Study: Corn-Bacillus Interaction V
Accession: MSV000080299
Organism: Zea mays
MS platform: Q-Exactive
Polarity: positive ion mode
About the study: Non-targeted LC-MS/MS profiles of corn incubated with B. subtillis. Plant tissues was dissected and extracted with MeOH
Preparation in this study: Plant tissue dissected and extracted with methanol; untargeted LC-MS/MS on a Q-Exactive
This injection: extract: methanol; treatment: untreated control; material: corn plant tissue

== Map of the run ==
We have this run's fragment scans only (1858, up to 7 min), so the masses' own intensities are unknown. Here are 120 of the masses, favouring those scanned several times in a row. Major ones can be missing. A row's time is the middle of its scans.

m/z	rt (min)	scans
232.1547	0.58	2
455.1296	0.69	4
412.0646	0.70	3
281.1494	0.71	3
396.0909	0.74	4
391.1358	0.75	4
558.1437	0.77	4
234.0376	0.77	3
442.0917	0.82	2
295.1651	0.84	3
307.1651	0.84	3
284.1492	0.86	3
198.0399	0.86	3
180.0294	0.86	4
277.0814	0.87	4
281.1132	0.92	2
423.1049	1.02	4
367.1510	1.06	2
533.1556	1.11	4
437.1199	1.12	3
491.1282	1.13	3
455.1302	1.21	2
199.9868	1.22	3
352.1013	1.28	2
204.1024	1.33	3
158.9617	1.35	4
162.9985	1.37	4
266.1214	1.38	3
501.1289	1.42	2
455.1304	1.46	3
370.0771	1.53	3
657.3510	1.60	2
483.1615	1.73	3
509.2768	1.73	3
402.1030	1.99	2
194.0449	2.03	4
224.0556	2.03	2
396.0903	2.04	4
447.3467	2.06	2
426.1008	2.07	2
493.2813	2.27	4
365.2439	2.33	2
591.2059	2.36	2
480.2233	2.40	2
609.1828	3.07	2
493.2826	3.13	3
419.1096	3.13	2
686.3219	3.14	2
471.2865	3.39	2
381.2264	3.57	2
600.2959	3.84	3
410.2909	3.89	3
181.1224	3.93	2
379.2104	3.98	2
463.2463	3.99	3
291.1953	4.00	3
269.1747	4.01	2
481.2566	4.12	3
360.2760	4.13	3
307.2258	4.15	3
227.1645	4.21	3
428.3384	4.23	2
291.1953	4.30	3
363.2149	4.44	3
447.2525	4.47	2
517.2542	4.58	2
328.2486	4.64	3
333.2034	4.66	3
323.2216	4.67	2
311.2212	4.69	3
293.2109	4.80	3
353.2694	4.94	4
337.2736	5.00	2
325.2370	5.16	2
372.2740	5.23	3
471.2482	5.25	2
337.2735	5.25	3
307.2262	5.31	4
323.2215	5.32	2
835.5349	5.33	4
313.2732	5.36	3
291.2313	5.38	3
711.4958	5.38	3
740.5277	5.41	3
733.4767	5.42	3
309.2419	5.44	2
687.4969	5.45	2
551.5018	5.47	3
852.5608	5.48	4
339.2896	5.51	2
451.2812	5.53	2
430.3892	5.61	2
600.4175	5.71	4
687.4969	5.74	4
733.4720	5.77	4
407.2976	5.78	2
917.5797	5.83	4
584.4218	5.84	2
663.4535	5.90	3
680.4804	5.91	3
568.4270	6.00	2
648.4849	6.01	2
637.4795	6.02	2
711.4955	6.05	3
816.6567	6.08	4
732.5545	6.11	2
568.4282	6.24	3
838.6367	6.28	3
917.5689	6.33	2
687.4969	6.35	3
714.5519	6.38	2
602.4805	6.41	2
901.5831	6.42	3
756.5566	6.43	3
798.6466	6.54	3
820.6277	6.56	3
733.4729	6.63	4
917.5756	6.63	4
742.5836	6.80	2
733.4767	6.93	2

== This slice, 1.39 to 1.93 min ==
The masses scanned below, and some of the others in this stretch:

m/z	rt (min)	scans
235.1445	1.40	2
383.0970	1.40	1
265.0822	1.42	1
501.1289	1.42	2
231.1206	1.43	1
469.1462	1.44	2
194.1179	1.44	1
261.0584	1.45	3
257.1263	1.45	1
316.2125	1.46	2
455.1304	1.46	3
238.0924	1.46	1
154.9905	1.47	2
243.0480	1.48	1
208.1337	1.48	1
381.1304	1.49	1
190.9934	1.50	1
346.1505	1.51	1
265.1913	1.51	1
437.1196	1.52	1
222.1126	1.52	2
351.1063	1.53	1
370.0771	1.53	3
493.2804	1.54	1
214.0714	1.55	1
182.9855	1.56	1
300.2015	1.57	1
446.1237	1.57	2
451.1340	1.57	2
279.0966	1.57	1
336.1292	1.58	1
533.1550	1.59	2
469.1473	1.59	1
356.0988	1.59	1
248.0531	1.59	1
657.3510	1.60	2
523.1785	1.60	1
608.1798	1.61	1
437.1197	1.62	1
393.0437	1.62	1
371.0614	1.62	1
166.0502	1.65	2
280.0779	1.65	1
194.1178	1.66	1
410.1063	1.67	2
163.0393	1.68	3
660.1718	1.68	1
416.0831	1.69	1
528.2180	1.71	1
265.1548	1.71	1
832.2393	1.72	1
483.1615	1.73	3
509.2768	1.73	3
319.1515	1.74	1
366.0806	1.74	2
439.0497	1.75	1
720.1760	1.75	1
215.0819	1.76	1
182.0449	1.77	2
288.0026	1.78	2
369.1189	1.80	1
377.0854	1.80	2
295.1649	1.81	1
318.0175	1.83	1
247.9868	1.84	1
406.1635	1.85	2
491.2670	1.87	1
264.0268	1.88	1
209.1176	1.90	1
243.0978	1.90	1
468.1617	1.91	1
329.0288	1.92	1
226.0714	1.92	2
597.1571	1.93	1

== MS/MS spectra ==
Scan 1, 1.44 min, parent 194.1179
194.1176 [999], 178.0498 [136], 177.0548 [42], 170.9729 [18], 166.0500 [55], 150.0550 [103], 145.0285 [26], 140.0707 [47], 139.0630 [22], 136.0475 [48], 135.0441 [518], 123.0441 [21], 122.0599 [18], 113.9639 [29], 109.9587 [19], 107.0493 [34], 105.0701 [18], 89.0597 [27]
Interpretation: Likely formula C11H15NO2 ([M+H]+, ion C11H16NO2+).
Peak assignments:
- m/z 194.1176 precursor
- m/z 150.0550 C8H8NO2+ (loss of C3H8)
- m/z 140.0707 C7H10NO2+ (loss of C4H6)
- m/z 135.0441 C8H7O2+ (loss of C3H9N)
- m/z 123.0441 C7H7O2+ (loss of C4H9N)
- m/z 107.0493 C7H7O+ (loss of C4H9NO)

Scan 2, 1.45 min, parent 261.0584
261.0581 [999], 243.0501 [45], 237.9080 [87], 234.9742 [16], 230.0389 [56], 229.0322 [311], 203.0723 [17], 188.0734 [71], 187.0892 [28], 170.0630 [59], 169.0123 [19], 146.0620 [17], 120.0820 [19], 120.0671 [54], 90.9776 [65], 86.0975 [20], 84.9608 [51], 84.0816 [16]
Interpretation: Tentative composition C8H14NaO8+.

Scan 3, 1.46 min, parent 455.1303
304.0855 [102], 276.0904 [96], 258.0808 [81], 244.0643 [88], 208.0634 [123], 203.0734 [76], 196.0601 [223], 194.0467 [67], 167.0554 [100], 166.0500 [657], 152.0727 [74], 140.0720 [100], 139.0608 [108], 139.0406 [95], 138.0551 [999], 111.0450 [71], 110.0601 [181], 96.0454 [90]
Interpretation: Low-mass fragments fit 111.0450 C6H7O2+, 96.0454 C5H6NO+. No confident formula. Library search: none.

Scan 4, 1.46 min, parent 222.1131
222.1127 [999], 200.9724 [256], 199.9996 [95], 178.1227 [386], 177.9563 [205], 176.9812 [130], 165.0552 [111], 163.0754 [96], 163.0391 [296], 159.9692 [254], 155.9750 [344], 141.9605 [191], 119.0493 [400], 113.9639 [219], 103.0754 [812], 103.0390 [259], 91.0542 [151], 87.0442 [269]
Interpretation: Tentative composition C12H16NO3+.
Peak assignments:
- m/z 222.1127 precursor
- m/z 178.1227 C11H16NO+ (loss of CO2)
- m/z 165.0552 C9H9O3+ (loss of C3H7N)
- m/z 163.0754 C10H11O2+ (loss of C2H5NO)
- m/z 163.0391 C9H7O3+ (loss of C3H9N)
- m/z 119.0493 C8H7O+
- m/z 103.0754 C5H11O2+
- m/z 103.0390 C4H7O3+
- m/z 91.0542 C7H7+
- m/z 87.0442 C4H7O2+

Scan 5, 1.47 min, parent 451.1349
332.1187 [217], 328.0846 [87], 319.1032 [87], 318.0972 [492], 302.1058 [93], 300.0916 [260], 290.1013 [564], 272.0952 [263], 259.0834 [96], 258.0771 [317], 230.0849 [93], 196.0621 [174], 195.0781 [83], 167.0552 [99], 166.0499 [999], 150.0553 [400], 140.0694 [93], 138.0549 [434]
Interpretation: Tentative composition C20H23N2O10+. Another ion of the same compound would help confirm this.
Peak assignments:
- m/z 318.0972 C16H16NO6+
- m/z 290.1013 C15H16NO5+
- m/z 272.0952 C18H12N2O+•
- m/z 258.0771 C14H12NO4+
- m/z 196.0621 C12H8N2O+•
- m/z 166.0499 C8H8NO3+
- m/z 150.0553 C8H8NO2+
- m/z 138.0549 C7H8NO2+

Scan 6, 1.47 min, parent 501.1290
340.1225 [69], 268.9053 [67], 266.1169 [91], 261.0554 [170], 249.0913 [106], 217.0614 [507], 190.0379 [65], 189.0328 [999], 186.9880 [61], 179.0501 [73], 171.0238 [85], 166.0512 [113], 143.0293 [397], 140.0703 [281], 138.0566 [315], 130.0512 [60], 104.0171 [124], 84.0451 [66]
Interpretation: Low-mass fragments fit 84.0451 C4H6NO+. Ranked ion formulas (unconfirmed): C19H25N4O10S+ 0.15. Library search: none.

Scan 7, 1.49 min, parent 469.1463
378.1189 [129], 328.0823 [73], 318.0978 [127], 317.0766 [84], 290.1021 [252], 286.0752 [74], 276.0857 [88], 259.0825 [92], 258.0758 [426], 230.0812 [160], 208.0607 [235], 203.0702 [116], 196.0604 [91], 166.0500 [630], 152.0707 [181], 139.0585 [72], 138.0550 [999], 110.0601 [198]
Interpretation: Ranked ion formulas (unconfirmed): C20H25N2O11+ 0.29. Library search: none.

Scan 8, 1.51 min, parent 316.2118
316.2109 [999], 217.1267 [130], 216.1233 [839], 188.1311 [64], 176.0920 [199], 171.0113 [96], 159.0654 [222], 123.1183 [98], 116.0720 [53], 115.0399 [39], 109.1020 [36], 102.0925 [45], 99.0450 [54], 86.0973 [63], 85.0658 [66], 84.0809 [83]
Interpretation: Tentatively COC(=O)CCC(=O)OCCN1C(C)(C)CC(O)CC1(C)C (C16H29NO5, [M+H]+).
Peak assignments:
- m/z 316.2109 precursor
- m/z 216.1233 C10H18NO4+
- m/z 176.0920 C7H14NO4+
- m/z 159.0654 C7H11O4+
- m/z 115.0399 C5H7O3+
- m/z 109.1020 C8H13+
- m/z 99.0450 C5H7O2+
- m/z 86.0973 C5H12N+
- m/z 85.0658 C5H9O+
- m/z 84.0809 C5H10N+
Structure candidates for C16H29NO5 [M+H]+, most likely first:
- COC(=O)CCC(=O)OCCN1C(C)(C)CC(O)CC1(C)C: 0.63
- C=C(CC(=O)OC)OOCCN1C(C)(C)CC(O)CC1(C)C: 0.06
- COC(=O)CCC(=O)OCCN1C(C)(C)CCC(O)C1(C)C: 0.03
- not listed: 0.28

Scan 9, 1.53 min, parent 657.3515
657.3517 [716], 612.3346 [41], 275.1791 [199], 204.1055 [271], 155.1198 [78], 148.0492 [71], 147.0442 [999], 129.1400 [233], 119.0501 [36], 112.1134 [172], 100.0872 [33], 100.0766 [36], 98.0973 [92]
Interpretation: Tentative composition C34H49N4O9+.
Peak assignments:
- m/z 657.3517 precursor
- m/z 275.1791 C21H23+
- m/z 147.0442 C9H7O2+
- m/z 98.0973 C6H12N+
Structure candidates for C34H48N4O9 [M+H]+, most likely first:
- O=C1CC(c2ccc(O)cc2)NCCCNCCCCN(C(=O)C=Cc2ccc(OC3OC(CO)C(O)C(O)C3O)cc2)CCCN1 (in silico): 0.11
- O=C1CC(c2ccc(OC3OC(CO)C(O)C(O)C3O)cc2)NCCCNCCCCN(C(=O)C=Cc2ccc(O)cc2)CCCN1 (in silico): 0.03
- not listed: 0.86

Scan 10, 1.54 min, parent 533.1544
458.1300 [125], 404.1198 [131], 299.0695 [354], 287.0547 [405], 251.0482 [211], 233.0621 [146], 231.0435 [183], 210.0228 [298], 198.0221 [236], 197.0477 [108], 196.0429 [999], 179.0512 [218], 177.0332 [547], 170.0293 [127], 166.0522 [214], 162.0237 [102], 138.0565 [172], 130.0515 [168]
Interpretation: Likely formula C20H28N4O11S ([M+H]+, ion C20H29N4O11S+). Class: Carboxylic acids and derivatives.
Peak assignments:
- m/z 404.1198 C16H22NO11+
- m/z 299.0695 C12H15N2O5S+
- m/z 210.0228 C9H8NO3S+
- m/z 198.0221 C8H8NO3S+
- m/z 196.0429 C9H10NO2S+
- m/z 179.0512 C8H9N3S+•
- m/z 170.0293 C3H8NO7+

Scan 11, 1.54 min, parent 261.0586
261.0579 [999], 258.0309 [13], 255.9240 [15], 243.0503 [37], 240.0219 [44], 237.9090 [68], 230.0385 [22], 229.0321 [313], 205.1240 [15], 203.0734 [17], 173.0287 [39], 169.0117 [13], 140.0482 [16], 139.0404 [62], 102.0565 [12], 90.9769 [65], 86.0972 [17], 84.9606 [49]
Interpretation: Likely formula C8H14O8 ([M+Na]+, ion C8H14NaO8+).
Peak assignments:
- m/z 261.0579 precursor
- m/z 229.0321 C7H10NaO7+ (loss of CH4O)
- m/z 169.0117 C5H6NaO5+ (loss of C3H8O3)
Structure candidates for C8H14O8 [M+Na]+, most likely first:
- COC1(C(=O)O)OC(CO)C(O)C(O)C1O: 0.15
- COC(C(O)C(=O)O)C(OC)C(O)C(=O)O (in silico): 0.05
- not listed: 0.80

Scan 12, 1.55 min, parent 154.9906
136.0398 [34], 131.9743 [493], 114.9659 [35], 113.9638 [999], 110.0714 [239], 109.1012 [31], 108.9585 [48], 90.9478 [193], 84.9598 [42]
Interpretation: Reads as inorganic or metal-containing ion.

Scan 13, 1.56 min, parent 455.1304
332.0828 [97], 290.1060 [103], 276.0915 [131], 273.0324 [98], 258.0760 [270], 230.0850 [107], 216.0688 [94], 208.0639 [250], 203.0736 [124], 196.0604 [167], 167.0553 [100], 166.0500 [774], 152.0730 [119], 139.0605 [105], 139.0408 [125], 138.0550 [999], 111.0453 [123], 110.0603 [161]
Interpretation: Low-mass fragments fit 110.0603 C6H8NO+. No confident formula. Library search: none.

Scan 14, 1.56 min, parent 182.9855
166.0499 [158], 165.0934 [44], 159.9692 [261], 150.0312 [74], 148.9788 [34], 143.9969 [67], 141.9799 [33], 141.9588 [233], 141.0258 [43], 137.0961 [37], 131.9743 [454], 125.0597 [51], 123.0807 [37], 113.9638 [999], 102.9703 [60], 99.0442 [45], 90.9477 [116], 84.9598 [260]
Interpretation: Reads as inorganic or metal-containing ion.

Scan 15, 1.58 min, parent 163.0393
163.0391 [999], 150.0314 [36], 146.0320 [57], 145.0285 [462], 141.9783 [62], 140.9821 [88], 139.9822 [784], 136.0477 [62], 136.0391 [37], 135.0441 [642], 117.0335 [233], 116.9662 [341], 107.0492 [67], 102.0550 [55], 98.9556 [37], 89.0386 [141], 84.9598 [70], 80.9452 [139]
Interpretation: Tentative composition C9H7O3+.
Peak assignments:
- m/z 163.0391 precursor
- m/z 145.0285 C9H5O2+ (loss of H2O)
- m/z 135.0441 C8H7O2+ (loss of CO)
- m/z 117.0335 C8H5O+ (loss of CH2O2)
- m/z 107.0492 C7H7O+ (loss of C2O2)
- m/z 89.0386 C7H5+ (loss of C2H2O3)

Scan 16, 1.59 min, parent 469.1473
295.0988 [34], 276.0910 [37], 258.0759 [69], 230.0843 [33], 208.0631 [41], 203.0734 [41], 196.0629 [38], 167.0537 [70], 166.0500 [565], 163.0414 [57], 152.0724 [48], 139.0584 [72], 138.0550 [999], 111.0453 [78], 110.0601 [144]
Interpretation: Reads as metal adduct ion.

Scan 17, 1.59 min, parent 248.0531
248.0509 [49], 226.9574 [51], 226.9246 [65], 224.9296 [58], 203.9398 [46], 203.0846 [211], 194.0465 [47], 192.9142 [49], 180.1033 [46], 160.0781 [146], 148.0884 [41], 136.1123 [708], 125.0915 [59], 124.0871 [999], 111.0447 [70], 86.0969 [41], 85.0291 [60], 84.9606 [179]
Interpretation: Ion formula C10H11NNaO5+; adduct and structure open. Another ion of the same compound would help confirm this. Much of the strong signal is not assigned to this ion.

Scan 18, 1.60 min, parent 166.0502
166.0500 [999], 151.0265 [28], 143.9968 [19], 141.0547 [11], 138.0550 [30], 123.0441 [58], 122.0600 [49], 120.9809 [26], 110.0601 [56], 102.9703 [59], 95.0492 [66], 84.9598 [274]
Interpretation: Ion formula C8H8NO3+; adduct and structure open. Possibly formed in the source.

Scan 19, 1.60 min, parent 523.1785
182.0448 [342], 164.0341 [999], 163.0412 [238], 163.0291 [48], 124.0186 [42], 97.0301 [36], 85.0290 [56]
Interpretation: Likely formula C20H27NO14 ([M+NH4]+, ion C20H31N2O14+).
Peak assignments:
- m/z 182.0448 C8H8NO4+
- m/z 164.0341 C8H6NO3+
- m/z 85.0290 C4H5O2+

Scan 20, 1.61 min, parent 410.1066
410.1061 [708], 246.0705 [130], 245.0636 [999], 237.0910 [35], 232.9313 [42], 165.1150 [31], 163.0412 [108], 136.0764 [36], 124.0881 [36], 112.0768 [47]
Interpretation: Ranked ion formulas (unconfirmed): C22H20NO5S+ 0.17. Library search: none.

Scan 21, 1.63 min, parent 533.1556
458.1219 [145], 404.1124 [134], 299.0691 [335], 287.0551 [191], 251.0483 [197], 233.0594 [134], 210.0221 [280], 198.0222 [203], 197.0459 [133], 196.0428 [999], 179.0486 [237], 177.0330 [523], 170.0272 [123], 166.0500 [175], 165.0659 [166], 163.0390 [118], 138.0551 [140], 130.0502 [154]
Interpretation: Likely formula C20H28N4O11S ([M+H]+, ion C20H29N4O11S+). Class: Carboxylic acids and derivatives.
Peak assignments:
- m/z 458.1219 C18H24N3O9S+ (loss of C2H5NO2)
- m/z 404.1124 C15H22N3O8S+
- m/z 299.0691 C12H15N2O5S+
- m/z 210.0221 C9H8NO3S+
- m/z 198.0222 C8H8NO3S+
- m/z 196.0428 C9H10NO2S+
- m/z 170.0272 C7H8NO2S+
- m/z 166.0500 C8H8NO3+
- m/z 165.0659 C8H9N2O2+
- m/z 163.0390 C9H7O3+
- m/z 138.0551 C7H8NO2+
- m/z 130.0502 C5H8NO3+

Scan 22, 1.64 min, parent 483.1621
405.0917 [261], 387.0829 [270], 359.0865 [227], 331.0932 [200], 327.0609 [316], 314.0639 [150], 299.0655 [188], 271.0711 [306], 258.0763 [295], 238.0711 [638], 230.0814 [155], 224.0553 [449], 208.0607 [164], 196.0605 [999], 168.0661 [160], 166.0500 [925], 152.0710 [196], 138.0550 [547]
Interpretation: Low-mass fragments fit 168.0661 C8H10NO3+, 152.0710 C8H10NO2+. Ranked ion formulas (unconfirmed): C21H27N2O11+ 0.28. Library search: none.

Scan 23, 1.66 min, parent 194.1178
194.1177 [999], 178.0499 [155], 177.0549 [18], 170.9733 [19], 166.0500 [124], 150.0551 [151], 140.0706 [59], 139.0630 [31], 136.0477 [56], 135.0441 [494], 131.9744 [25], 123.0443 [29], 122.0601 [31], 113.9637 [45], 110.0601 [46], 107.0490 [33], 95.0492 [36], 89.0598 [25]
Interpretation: Likely formula C11H15NO2 ([M+H]+, ion C11H16NO2+).
Peak assignments:
- m/z 194.1177 precursor
- m/z 150.0551 C8H8NO2+ (loss of C3H8)
- m/z 140.0706 C7H10NO2+ (loss of C4H6)
- m/z 135.0441 C8H7O2+ (loss of C3H9N)
- m/z 123.0443 C7H7O2+ (loss of C4H9N)
- m/z 122.0601 C7H8NO+ (loss of C4H8O)
- m/z 110.0601 C6H8NO+ (loss of C5H8O)
- m/z 107.0490 C7H7O+ (loss of C4H9NO)
- m/z 95.0492 C6H7O+ (loss of C5H9NO)

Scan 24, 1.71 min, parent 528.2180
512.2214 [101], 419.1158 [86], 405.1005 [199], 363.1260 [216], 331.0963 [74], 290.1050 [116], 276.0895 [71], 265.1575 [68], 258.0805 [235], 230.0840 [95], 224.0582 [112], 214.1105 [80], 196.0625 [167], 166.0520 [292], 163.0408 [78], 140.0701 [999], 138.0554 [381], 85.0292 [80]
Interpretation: Low-mass fragments fit 138.0554 C7H8NO2+, 85.0292 C4H5O2+. No confident formula. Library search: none.

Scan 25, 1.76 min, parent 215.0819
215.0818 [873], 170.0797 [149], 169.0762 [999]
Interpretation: Likely formula C12H10N2O2 ([M+H]+, ion C12H11N2O2+).
Peak assignments:
- m/z 215.0818 precursor
- m/z 169.0762 C11H9N2+ (loss of CH2O2)
Structure candidates for C12H10N2O2 [M+H]+, most likely first:
- 4,9-dihydro-3H-pyrido[3,4-b]indole-3-carboxylic acid, O=C(O)C1Cc2c([nH]c3ccccc23)C=N1: 0.15
- 1H-perimidin-2-ylmethanediol, OC(O)C1=Nc2cccc3cccc(c23)N1: 0.04
- 3,6-dihydropyrrolo[3,2-e]indol-2-ylmethyl formate, O=COCc1cc2c(ccc3[nH]ccc32)[nH]1: 0.03
- not listed: 0.78

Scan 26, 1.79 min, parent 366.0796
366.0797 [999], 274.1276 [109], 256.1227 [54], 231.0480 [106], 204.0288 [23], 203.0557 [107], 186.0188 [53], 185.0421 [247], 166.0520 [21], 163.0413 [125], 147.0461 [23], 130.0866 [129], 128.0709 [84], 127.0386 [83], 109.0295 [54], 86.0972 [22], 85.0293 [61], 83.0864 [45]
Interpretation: Likely formula C14H17NO9 ([M+Na]+, ion C14H17NNaO9+). A better scan would help confirm this.
Peak assignments:
- m/z 366.0797 precursor
- m/z 231.0480 C7H12NaO7+
- m/z 204.0288 C10H6NO4+
- m/z 203.0557 C8H11O6+
- m/z 185.0421 C6H10NaO5+
- m/z 130.0866 C6H12NO2+
- m/z 128.0709 C6H10NO2+
- m/z 127.0386 C6H7O3+
- m/z 86.0972 C5H12N+
- m/z 85.0293 C4H5O2+
- m/z 83.0864 C6H11+

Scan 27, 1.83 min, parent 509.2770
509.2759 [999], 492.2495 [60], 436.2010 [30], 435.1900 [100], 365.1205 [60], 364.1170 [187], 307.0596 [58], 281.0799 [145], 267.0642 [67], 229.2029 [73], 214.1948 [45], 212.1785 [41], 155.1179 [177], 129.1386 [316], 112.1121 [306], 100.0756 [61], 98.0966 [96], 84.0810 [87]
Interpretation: Likely formula C28H36N4O5 ([M+H]+, ion C28H37N4O5+).
Peak assignments:
- m/z 509.2759 precursor
- m/z 492.2495 C28H34N3O5+ (loss of NH3)
- m/z 435.1900 C25H27N2O5+ (loss of C3H10N2)
- m/z 307.0596 C18H11O5+
- m/z 229.2029 C11H25N4O+
- m/z 155.1179 C8H15N2O+
- m/z 129.1386 C7H17N2+
- m/z 112.1121 C7H14N+
- m/z 100.0756 C5H10NO+
- m/z 98.0966 C6H12N+
- m/z 84.0810 C5H10N+

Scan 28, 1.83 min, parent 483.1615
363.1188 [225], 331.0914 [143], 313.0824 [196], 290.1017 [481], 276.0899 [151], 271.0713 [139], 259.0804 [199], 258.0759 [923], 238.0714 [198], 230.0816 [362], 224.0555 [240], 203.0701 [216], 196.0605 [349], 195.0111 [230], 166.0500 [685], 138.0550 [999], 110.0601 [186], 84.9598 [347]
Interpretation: Tentative composition C21H27N2O11+.
Peak assignments:
- m/z 363.1188 C17H19N2O7+
- m/z 331.0914 C16H15N2O6+
- m/z 290.1017 C15H16NO5+
- m/z 271.0713 C14H11N2O4+
- m/z 258.0759 C14H12NO4+
- m/z 238.0714 C11H12NO5+
- m/z 230.0816 C13H12NO3+
- m/z 224.0555 C10H10NO5+
- m/z 203.0701 C12H11O3+
- m/z 196.0605 C9H10NO4+
- m/z 166.0500 C8H8NO3+
- m/z 138.0550 C7H8NO2+
- m/z 110.0601 C6H8NO+

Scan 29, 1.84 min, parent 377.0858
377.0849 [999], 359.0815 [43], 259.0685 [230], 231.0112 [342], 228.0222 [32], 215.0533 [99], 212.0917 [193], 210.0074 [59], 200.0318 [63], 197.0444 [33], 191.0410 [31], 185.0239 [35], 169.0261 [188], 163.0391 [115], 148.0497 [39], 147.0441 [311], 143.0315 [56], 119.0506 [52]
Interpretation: Tentative composition C16H18NaO9+.
Peak assignments:
- m/z 377.0849 precursor
- m/z 231.0112 C6H8NaO8+
- m/z 215.0533 C7H12NaO6+
- m/z 200.0318 C8H8O6+•
- m/z 197.0444 C9H9O5+
- m/z 169.0261 C9H6NaO2+
- m/z 163.0391 C9H7O3+
- m/z 147.0441 C9H7O2+
- m/z 143.0315 C4H8NaO4+

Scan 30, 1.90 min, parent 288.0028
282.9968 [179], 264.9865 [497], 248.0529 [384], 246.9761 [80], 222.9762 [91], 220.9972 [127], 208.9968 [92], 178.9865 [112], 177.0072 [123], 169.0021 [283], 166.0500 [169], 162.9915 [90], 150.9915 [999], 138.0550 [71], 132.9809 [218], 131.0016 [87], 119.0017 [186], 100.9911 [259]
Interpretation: Reads as calcium adduct ion (CaC9H9N2O5Na+).

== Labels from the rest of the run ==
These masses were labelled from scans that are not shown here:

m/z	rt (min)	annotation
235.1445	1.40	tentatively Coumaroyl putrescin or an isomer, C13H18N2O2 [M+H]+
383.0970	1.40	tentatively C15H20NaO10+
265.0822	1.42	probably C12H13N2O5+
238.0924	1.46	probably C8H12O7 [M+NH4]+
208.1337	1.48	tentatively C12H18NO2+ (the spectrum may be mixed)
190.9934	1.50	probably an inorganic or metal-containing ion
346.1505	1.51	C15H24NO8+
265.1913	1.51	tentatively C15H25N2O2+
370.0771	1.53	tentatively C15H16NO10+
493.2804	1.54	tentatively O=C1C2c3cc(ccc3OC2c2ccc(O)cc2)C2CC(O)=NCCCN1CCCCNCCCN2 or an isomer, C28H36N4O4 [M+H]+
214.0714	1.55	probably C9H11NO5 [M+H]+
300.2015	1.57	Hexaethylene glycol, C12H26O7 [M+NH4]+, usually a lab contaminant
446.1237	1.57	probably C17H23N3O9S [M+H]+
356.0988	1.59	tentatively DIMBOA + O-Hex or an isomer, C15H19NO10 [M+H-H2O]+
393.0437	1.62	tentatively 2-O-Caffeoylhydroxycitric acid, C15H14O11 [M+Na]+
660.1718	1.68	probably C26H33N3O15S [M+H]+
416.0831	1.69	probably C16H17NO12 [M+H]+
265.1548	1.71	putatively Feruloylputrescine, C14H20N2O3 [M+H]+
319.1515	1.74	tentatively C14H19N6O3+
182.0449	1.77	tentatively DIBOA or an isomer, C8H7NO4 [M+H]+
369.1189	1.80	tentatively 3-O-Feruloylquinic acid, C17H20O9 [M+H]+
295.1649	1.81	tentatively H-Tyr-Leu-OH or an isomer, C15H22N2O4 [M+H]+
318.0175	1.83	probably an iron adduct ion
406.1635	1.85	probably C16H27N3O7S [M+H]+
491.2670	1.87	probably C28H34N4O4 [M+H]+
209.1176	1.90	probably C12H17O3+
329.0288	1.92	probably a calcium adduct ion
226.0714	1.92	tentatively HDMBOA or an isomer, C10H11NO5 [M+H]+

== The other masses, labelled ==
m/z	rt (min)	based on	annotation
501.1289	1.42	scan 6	unassigned
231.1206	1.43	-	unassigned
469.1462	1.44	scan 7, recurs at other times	unassigned (perhaps background, or a peak's tail)
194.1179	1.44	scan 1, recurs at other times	probably C11H15NO2 [M+H]+ (perhaps background, or a peak's tail)
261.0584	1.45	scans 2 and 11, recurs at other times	probably C8H14O8 [M+Na]+ (perhaps background, or a peak's tail)
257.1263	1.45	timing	probably [M+Na]+ of the molecule that gives 235.1445 (tentatively Coumaroyl putrescin or an isomer)
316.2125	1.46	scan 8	tentatively COC(=O)CCC(=O)OCCN1C(C)(C)CC(O)CC1(C)C, C16H29NO5 [M+H]+, usually a lab contaminant
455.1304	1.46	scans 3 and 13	unassigned
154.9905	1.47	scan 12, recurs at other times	probably an inorganic or metal-containing ion (perhaps background, or a peak's tail)
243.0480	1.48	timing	probably [M+Na]+ of the molecule that gives 238.0924 (C8H12O7)
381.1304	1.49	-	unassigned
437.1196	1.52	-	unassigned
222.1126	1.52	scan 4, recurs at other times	tentatively C12H16NO3+ (perhaps background, or a peak's tail)
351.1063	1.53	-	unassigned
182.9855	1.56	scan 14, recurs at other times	probably an inorganic or metal-containing ion (perhaps background, or a peak's tail)
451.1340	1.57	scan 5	tentatively C20H23N2O10+
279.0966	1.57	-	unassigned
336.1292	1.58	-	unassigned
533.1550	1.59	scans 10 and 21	probably C20H28N4O11S [M+H]+
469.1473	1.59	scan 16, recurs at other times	probably a metal adduct ion (perhaps background, or a peak's tail)
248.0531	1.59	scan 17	probably C10H11NNaO5+ (the spectrum may be mixed)
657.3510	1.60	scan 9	tentatively C34H49N4O9+
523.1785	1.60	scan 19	probably C20H27NO14 [M+NH4]+
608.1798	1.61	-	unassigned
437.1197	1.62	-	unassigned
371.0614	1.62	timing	probably [M+H]+ of the molecule that gives 393.0437 (tentatively 2-O-Caffeoylhydroxycitric acid)
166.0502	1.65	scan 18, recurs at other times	probably C8H8NO3+ (perhaps background, or a peak's tail)
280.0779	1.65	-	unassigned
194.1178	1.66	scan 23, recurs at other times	probably C11H15NO2 [M+H]+ (perhaps background, or a peak's tail)
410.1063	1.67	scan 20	unassigned
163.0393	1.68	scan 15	tentatively C9H7O3+
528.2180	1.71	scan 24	unassigned
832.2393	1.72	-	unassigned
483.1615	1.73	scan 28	tentatively C21H27N2O11+
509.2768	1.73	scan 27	probably C28H36N4O5 [M+H]+
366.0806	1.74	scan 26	probably C14H17NO9 [M+Na]+
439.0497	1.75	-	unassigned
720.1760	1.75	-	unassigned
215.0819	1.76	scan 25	probably C12H10N2O2 [M+H]+
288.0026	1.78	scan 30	probably a calcium adduct ion
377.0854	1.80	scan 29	tentatively C16H18NaO9+
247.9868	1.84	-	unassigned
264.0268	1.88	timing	probably [M+K]+ of the molecule that gives 226.0714 (tentatively HDMBOA or an isomer)
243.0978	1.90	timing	probably [M+NH4]+ of the molecule that gives 226.0714 (tentatively HDMBOA or an isomer)
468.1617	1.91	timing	probably [2M+NH4]+ of the molecule that gives 226.0714 (tentatively HDMBOA or an isomer)
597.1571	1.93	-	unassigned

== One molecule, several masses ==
- At 1.40 min, 2 masses probably come from one molecule, tentatively Coumaroyl putrescin or an isomer (C13H18N2O2): 235.1445 [M+H]+ and 257.1263 [M+Na]+.
- At 1.46 min, 2 masses probably come from one molecule, C8H12O7: 238.0924 [M+NH4]+ and 243.0480 [M+Na]+.
- At 1.62 min, 2 masses probably come from one molecule, tentatively 2-O-Caffeoylhydroxycitric acid (C15H14O11): 393.0437 [M+Na]+ and 371.0614 [M+H]+.
- At 1.92 min, 4 masses probably come from one molecule, tentatively HDMBOA or an isomer (C10H11NO5): 226.0714 [M+H]+, 243.0978 [M+NH4]+, 264.0268 [M+K]+ and 468.1617 [2M+NH4]+.